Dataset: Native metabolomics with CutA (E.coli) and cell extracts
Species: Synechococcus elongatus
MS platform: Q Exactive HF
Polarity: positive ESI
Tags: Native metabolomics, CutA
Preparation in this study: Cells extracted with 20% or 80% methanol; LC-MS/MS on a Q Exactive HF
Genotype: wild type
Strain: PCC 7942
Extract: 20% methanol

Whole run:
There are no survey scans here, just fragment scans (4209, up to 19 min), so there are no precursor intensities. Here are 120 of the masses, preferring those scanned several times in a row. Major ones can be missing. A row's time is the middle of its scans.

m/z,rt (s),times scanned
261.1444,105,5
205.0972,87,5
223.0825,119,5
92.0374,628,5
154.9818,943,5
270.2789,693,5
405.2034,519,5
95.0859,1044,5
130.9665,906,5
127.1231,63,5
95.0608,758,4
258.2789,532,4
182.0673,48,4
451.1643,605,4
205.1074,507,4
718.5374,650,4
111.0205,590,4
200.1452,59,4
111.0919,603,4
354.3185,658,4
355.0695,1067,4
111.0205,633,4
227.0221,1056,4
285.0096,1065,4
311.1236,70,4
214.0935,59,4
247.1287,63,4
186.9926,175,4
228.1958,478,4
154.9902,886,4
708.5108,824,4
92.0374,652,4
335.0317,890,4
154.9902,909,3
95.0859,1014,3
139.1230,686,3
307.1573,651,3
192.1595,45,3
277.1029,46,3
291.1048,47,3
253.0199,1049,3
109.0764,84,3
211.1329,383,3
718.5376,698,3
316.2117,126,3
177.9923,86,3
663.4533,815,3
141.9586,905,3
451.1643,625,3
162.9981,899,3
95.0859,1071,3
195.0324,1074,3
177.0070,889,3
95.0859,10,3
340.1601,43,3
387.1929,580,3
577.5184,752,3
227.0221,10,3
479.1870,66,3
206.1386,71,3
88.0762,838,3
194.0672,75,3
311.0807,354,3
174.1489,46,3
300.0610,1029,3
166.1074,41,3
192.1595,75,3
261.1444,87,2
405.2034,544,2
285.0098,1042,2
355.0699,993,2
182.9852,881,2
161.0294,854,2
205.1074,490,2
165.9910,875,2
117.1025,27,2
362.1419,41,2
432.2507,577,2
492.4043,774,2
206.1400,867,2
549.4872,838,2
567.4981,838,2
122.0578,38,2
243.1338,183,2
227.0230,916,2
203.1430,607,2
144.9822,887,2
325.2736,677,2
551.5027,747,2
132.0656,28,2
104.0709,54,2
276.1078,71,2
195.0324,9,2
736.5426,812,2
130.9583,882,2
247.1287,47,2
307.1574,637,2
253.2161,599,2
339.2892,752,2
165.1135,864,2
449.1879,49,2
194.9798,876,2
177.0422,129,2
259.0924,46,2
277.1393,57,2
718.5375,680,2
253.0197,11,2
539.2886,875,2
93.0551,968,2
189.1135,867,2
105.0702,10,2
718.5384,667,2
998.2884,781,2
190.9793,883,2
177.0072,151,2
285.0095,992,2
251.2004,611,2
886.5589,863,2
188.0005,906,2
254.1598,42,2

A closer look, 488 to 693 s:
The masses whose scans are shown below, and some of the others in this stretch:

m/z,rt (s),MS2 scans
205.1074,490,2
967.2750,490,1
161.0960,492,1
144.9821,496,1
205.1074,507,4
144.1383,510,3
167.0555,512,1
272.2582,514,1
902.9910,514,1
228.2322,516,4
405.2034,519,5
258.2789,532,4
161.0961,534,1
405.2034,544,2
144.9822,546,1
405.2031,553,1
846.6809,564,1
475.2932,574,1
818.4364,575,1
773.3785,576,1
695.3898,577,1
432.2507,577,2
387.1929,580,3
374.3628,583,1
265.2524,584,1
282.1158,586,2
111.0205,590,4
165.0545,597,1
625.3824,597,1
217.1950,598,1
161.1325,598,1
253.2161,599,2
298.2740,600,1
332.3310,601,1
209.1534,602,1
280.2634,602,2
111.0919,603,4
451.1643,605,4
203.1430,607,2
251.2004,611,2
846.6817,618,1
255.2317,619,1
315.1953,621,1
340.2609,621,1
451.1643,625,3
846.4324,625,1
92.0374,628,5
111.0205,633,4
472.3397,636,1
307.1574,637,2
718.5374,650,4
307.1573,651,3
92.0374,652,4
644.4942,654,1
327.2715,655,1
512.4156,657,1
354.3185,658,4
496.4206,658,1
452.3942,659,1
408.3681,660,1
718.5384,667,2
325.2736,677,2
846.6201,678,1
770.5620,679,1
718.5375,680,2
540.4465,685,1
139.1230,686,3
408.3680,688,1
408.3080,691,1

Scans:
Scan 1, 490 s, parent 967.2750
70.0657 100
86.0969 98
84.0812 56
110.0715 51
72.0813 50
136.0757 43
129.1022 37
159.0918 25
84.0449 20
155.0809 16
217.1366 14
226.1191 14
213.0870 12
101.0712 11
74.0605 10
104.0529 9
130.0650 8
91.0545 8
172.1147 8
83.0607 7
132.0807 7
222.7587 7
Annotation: Small ions: 159.0918 C10H11N2+, 136.0757 C8H10NO+, 132.0807 C9H10N+, 130.0650 C9H8N+, 129.1022 C6H13N2O+, 110.0715 C5H8N3+, 101.0712 C4H9N2O+, 91.0545 C7H7+, 86.0969 C5H12N+, 84.0812 C5H10N+, 84.0449 C4H6NO+, 83.0607 C4H7N2+, 74.0605 C3H8NO+, 72.0813 C4H10N+, 70.0657 C4H8N+.

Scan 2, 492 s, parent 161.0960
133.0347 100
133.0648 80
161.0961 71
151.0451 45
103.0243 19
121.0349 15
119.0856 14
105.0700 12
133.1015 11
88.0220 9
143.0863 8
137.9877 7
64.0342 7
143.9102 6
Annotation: Composition C11H13O+; not identified further.

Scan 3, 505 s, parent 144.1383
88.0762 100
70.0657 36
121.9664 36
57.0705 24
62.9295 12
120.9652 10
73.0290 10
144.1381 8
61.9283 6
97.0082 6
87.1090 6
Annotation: Best ion formula, uncertain: C8H18NO+. This spectrum alone may not be enough to confirm it. Confidence 0.84.
Peak assignments:
  57.0705: C4H9+ loss of C4H9NO
  70.0657: C4H8N+ loss of C4H10O
  88.0762: C4H10NO+ loss of C4H8
  144.1381: C8H18NO+ precursor

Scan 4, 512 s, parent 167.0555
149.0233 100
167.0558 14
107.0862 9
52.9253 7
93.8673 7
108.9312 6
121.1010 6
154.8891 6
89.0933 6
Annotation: Unknown.

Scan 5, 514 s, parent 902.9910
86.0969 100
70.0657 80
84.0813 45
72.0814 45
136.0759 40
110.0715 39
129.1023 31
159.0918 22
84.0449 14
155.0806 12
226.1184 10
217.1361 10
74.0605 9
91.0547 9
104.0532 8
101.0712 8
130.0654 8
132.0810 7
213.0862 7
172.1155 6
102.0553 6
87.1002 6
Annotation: Small ions: 159.0918 C10H11N2+, 136.0759 C8H10NO+, 132.0810 C9H10N+, 130.0654 C9H8N+, 129.1023 C6H13N2O+, 110.0715 C5H8N3+, 102.0553 C4H8NO2+, 101.0712 C4H9N2O+, 91.0547 C7H7+, 86.0969 C5H12N+, 84.0813 C5H10N+, 84.0449 C4H6NO+, 74.0605 C3H8NO+, 70.0657 C4H8N+.

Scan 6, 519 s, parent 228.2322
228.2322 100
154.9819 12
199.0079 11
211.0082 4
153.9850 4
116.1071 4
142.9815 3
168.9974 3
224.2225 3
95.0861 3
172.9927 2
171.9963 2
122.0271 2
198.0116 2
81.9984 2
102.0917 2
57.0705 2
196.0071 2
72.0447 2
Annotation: Best ion formula, uncertain: C14H30NO+. This spectrum alone may not be enough to confirm it.

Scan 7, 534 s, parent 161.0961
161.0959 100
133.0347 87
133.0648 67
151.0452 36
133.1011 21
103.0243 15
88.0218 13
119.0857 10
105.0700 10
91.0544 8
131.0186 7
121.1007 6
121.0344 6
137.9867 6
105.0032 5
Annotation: Composition C11H13O+; not identified further.

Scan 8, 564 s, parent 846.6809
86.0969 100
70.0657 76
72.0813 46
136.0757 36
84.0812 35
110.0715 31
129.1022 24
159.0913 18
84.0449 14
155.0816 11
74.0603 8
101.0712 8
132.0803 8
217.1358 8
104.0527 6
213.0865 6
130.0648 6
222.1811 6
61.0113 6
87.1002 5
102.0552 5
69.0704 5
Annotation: Small ions: 155.0816 C7H11N2O2+, 136.0757 C8H10NO+, 130.0648 C9H8N+, 129.1022 C6H13N2O+, 110.0715 C5H8N3+, 102.0552 C4H8NO2+, 101.0712 C4H9N2O+, 86.0969 C5H12N+, 84.0812 C5H10N+, 84.0449 C4H6NO+, 74.0603 C3H8NO+, 72.0813 C4H10N+, 69.0704 C5H9+.

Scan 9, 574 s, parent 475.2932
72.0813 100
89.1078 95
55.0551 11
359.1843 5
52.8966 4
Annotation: Small ions: 89.1078 C4H13N2+, 72.0813 C4H10N+.

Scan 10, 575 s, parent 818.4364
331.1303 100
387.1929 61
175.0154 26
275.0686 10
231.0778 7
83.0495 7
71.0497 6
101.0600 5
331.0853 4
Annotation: Small ions: 83.0495 C5H7O+, 71.0497 C4H7O+.

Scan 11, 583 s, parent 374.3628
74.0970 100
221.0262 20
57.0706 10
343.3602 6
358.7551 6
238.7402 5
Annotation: Best ion formula, uncertain: C22H48NO3+. Confidence 0.79.
Peak assignments:
  57.0706: C4H9+
  74.0970: C4H12N+

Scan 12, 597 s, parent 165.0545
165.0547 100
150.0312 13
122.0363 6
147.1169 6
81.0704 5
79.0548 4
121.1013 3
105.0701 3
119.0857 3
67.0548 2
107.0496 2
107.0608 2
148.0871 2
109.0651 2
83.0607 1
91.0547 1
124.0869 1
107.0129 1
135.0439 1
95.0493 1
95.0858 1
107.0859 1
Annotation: Precursor loses C2H2O3 to 91.0547, C3H2O3 to 79.0548. Small ions: 109.0651 C7H9O+, 107.0608 C6H7N2+, 107.0496 C7H7O+, 105.0701 C8H9+, 95.0493 C6H7O+, 91.0547 C7H7+, 83.0607 C4H7N2+, 81.0704 C6H9+.

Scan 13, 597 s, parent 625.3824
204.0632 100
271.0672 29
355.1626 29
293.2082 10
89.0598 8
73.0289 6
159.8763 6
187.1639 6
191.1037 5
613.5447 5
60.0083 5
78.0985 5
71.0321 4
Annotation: Small ions: 89.0598 C4H9O2+, 73.0289 C3H5O2+.

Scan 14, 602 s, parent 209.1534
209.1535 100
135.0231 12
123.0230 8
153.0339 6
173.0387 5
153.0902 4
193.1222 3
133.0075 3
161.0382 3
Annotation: Composition C13H21O2+; not identified further. A better scan would help confirm this.

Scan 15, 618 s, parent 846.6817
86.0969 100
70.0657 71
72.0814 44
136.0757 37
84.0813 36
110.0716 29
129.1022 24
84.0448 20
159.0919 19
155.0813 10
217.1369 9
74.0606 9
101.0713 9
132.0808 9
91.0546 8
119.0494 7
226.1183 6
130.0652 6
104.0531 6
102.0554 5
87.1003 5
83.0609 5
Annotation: Small ions: 159.0919 C10H11N2+, 155.0813 C7H11N2O2+, 136.0757 C8H10NO+, 132.0808 C9H10N+, 130.0652 C9H8N+, 129.1022 C6H13N2O+, 110.0716 C5H8N3+, 102.0554 C4H8NO2+, 101.0713 C4H9N2O+, 91.0546 C7H7+, 86.0969 C5H12N+, 84.0813 C5H10N+, 84.0448 C4H6NO+, 74.0606 C3H8NO+.

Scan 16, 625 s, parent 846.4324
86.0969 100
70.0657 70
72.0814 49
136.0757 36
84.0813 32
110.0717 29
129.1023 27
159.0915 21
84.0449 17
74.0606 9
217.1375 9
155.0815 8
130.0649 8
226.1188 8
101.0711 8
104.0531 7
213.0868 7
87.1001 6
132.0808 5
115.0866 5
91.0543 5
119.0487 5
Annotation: Small ions: 159.0915 C10H11N2+, 155.0815 C7H11N2O2+, 136.0757 C8H10NO+, 132.0808 C9H10N+, 130.0649 C9H8N+, 129.1023 C6H13N2O+, 115.0866 C5H11N2O+, 110.0717 C5H8N3+, 101.0711 C4H9N2O+, 86.0969 C5H12N+, 84.0813 C5H10N+, 84.0449 C4H6NO+.

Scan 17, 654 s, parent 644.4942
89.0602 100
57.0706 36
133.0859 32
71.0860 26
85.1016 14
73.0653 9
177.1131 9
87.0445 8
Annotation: [M+NH4]+ of C32H66O11; a weak lead is CCCCCCCCCCCCOCCOCCOCCOCCOCCOCCOCCOCCOCCOCCO or something close to it. Confidence 0.53.
Peak assignments:
  57.0706: C4H9+
  71.0860: C5H11+
  73.0653: C4H9O+
  85.1016: C6H13+
  87.0445: C4H7O2+
  89.0602: C4H9O2+
  133.0859: C6H13O3+
  177.1131: C8H17O4+

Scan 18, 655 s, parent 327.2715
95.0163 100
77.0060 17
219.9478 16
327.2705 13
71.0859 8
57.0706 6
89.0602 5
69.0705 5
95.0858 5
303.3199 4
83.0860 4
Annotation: Small ions: 89.0602 C4H9O2+, 71.0859 C5H11+.

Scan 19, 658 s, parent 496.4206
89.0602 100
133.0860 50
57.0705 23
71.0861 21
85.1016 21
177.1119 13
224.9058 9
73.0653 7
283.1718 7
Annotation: [M+NH4]+ of C26H54O7; a weak lead is 3,6,9,12,15,18-Hexaoxadotriacontan-1-ol, CCCCCCCCCCCCCCOCCOCCOCCOCCOCCOCCO or something close to it. Confidence 0.53.
Possible structures for C26H54O7 [M+NH4]+ (probability):
  3,6,9,12,15,18-Hexaoxadotriacontan-1-ol, CCCCCCCCCCCCCCOCCOCCOCCOCCOCCOCCO, p=35%
  other, p=65%
Peak assignments:
  57.0705: C4H9+
  71.0861: C5H11+
  73.0653: C4H9O+
  85.1016: C6H13+

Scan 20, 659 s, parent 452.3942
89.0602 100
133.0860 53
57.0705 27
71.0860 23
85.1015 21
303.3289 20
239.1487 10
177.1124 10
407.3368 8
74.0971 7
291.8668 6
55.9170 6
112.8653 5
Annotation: [M+NH4]+ of C24H50O6; a weak lead is CCCCCCCCCCCCCCOCCOCCOCCOCCOCCO or something close to it. Confidence 0.52.
Possible structures for C24H50O6 [M+NH4]+ (probability):
  CCCCCCCCCCCCCCOCCOCCOCCOCCOCCO, p=32%
  other, p=68%
Peak assignments:
  57.0705: C4H9+
  71.0860: C5H11+
  85.1015: C6H13+
  239.1487: C10H23O6+
  407.3368: C22H47O6+ loss of C2H7N

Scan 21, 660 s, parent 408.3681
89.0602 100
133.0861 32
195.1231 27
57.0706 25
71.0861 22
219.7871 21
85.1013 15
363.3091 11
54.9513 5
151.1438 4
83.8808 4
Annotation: [M+NH4]+ of C22H46O5; a weak lead is 2-[2-[2-(2-tetradecoxyethoxy)ethoxy]ethoxy]ethanol, CCCCCCCCCCCCCCOCCOCCOCCOCCO or something close to it. Confidence 0.68. Likely class: Organooxygen compounds.
Peak assignments:
  57.0706: C4H9+
  71.0861: C5H11+
  85.1013: C6H13+
  195.1231: C8H19O5+

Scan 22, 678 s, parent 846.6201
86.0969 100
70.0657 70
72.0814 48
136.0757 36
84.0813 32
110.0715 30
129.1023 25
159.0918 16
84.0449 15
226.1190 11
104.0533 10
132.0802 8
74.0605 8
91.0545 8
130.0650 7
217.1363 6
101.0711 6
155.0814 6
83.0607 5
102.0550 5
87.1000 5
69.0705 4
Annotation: Small ions: 159.0918 C10H11N2+, 155.0814 C7H11N2O2+, 136.0757 C8H10NO+, 130.0650 C9H8N+, 129.1023 C6H13N2O+, 110.0715 C5H8N3+, 102.0550 C4H8NO2+, 101.0711 C4H9N2O+, 91.0545 C7H7+, 86.0969 C5H12N+, 84.0813 C5H10N+, 84.0449 C4H6NO+, 83.0607 C4H7N2+, 74.0605 C3H8NO+, 70.0657 C4H8N+.

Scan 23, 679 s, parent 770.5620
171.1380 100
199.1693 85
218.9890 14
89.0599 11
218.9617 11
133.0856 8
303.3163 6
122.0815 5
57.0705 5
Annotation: Small ions: 171.1380 C10H19O2+, 122.0815 C4H12NO3+, 89.0599 C4H9O2+.

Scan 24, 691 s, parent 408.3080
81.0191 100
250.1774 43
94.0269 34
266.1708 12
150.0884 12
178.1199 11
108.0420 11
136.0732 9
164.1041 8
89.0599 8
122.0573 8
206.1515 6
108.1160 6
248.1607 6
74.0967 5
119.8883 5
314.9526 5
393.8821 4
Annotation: Small ions: 89.0599 C4H9O2+, 74.0967 C4H12N+.

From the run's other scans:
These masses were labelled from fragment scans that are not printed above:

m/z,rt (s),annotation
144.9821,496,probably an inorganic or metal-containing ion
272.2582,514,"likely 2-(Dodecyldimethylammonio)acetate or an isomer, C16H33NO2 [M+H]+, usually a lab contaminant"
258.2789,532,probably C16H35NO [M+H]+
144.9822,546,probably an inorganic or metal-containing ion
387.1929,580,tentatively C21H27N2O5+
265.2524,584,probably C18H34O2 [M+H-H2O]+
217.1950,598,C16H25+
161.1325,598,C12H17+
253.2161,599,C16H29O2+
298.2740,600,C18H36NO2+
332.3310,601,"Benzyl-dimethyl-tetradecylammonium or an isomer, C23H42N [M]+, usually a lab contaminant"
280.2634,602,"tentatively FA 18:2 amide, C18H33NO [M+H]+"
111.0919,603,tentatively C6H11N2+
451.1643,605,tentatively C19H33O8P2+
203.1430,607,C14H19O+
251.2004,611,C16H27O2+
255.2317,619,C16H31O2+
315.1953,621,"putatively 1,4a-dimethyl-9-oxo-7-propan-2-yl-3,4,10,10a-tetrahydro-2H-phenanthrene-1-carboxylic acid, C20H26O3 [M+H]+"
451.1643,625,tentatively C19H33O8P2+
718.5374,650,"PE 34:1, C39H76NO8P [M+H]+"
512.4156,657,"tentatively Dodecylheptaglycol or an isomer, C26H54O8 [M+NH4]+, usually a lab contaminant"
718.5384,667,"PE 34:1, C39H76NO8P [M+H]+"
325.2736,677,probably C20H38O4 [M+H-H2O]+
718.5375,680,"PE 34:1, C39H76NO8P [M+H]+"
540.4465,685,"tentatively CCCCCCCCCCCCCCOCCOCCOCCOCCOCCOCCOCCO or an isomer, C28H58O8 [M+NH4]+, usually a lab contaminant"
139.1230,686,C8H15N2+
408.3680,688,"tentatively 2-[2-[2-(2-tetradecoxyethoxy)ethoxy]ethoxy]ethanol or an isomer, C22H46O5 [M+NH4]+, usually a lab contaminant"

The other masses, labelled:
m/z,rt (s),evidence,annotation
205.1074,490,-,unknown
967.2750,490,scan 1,unknown
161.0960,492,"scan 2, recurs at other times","probably C11H13O+ (perhaps background, or a peak's tail)"
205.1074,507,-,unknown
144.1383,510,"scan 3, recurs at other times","tentatively C8H18NO+ (perhaps background, or a peak's tail)"
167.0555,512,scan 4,unknown
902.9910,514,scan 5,unknown
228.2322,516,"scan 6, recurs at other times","tentatively C14H30NO+ (perhaps background, or a peak's tail)"
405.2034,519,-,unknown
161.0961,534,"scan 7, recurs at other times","probably C11H13O+ (perhaps background, or a peak's tail)"
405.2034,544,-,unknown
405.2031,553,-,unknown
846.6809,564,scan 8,unknown
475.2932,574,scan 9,unknown
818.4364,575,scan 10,unknown
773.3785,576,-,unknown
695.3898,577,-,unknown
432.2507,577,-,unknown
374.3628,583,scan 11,tentatively C22H48NO3+
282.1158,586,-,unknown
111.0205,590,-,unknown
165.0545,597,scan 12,unknown
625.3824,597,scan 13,unknown
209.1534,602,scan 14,probably C13H21O2+
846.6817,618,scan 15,unknown
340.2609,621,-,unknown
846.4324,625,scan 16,unknown
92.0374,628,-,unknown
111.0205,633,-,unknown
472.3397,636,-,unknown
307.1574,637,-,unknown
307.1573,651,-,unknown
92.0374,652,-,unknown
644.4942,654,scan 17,"tentatively CCCCCCCCCCCCOCCOCCOCCOCCOCCOCCOCCOCCOCCOCCO or an isomer, C32H66O11 [M+NH4]+, usually a lab contaminant"
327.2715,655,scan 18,unknown
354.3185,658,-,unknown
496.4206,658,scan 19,"tentatively 3,6,9,12,15,18-Hexaoxadotriacontan-1-ol or an isomer, C26H54O7 [M+NH4]+, usually a lab contaminant"
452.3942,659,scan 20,"tentatively CCCCCCCCCCCCCCOCCOCCOCCOCCOCCO or an isomer, C24H50O6 [M+NH4]+, usually a lab contaminant"
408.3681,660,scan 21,"tentatively 2-[2-[2-(2-tetradecoxyethoxy)ethoxy]ethoxy]ethanol or an isomer, C22H46O5 [M+NH4]+, usually a lab contaminant"
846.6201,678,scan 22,unknown
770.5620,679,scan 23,unknown
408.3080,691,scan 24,unknown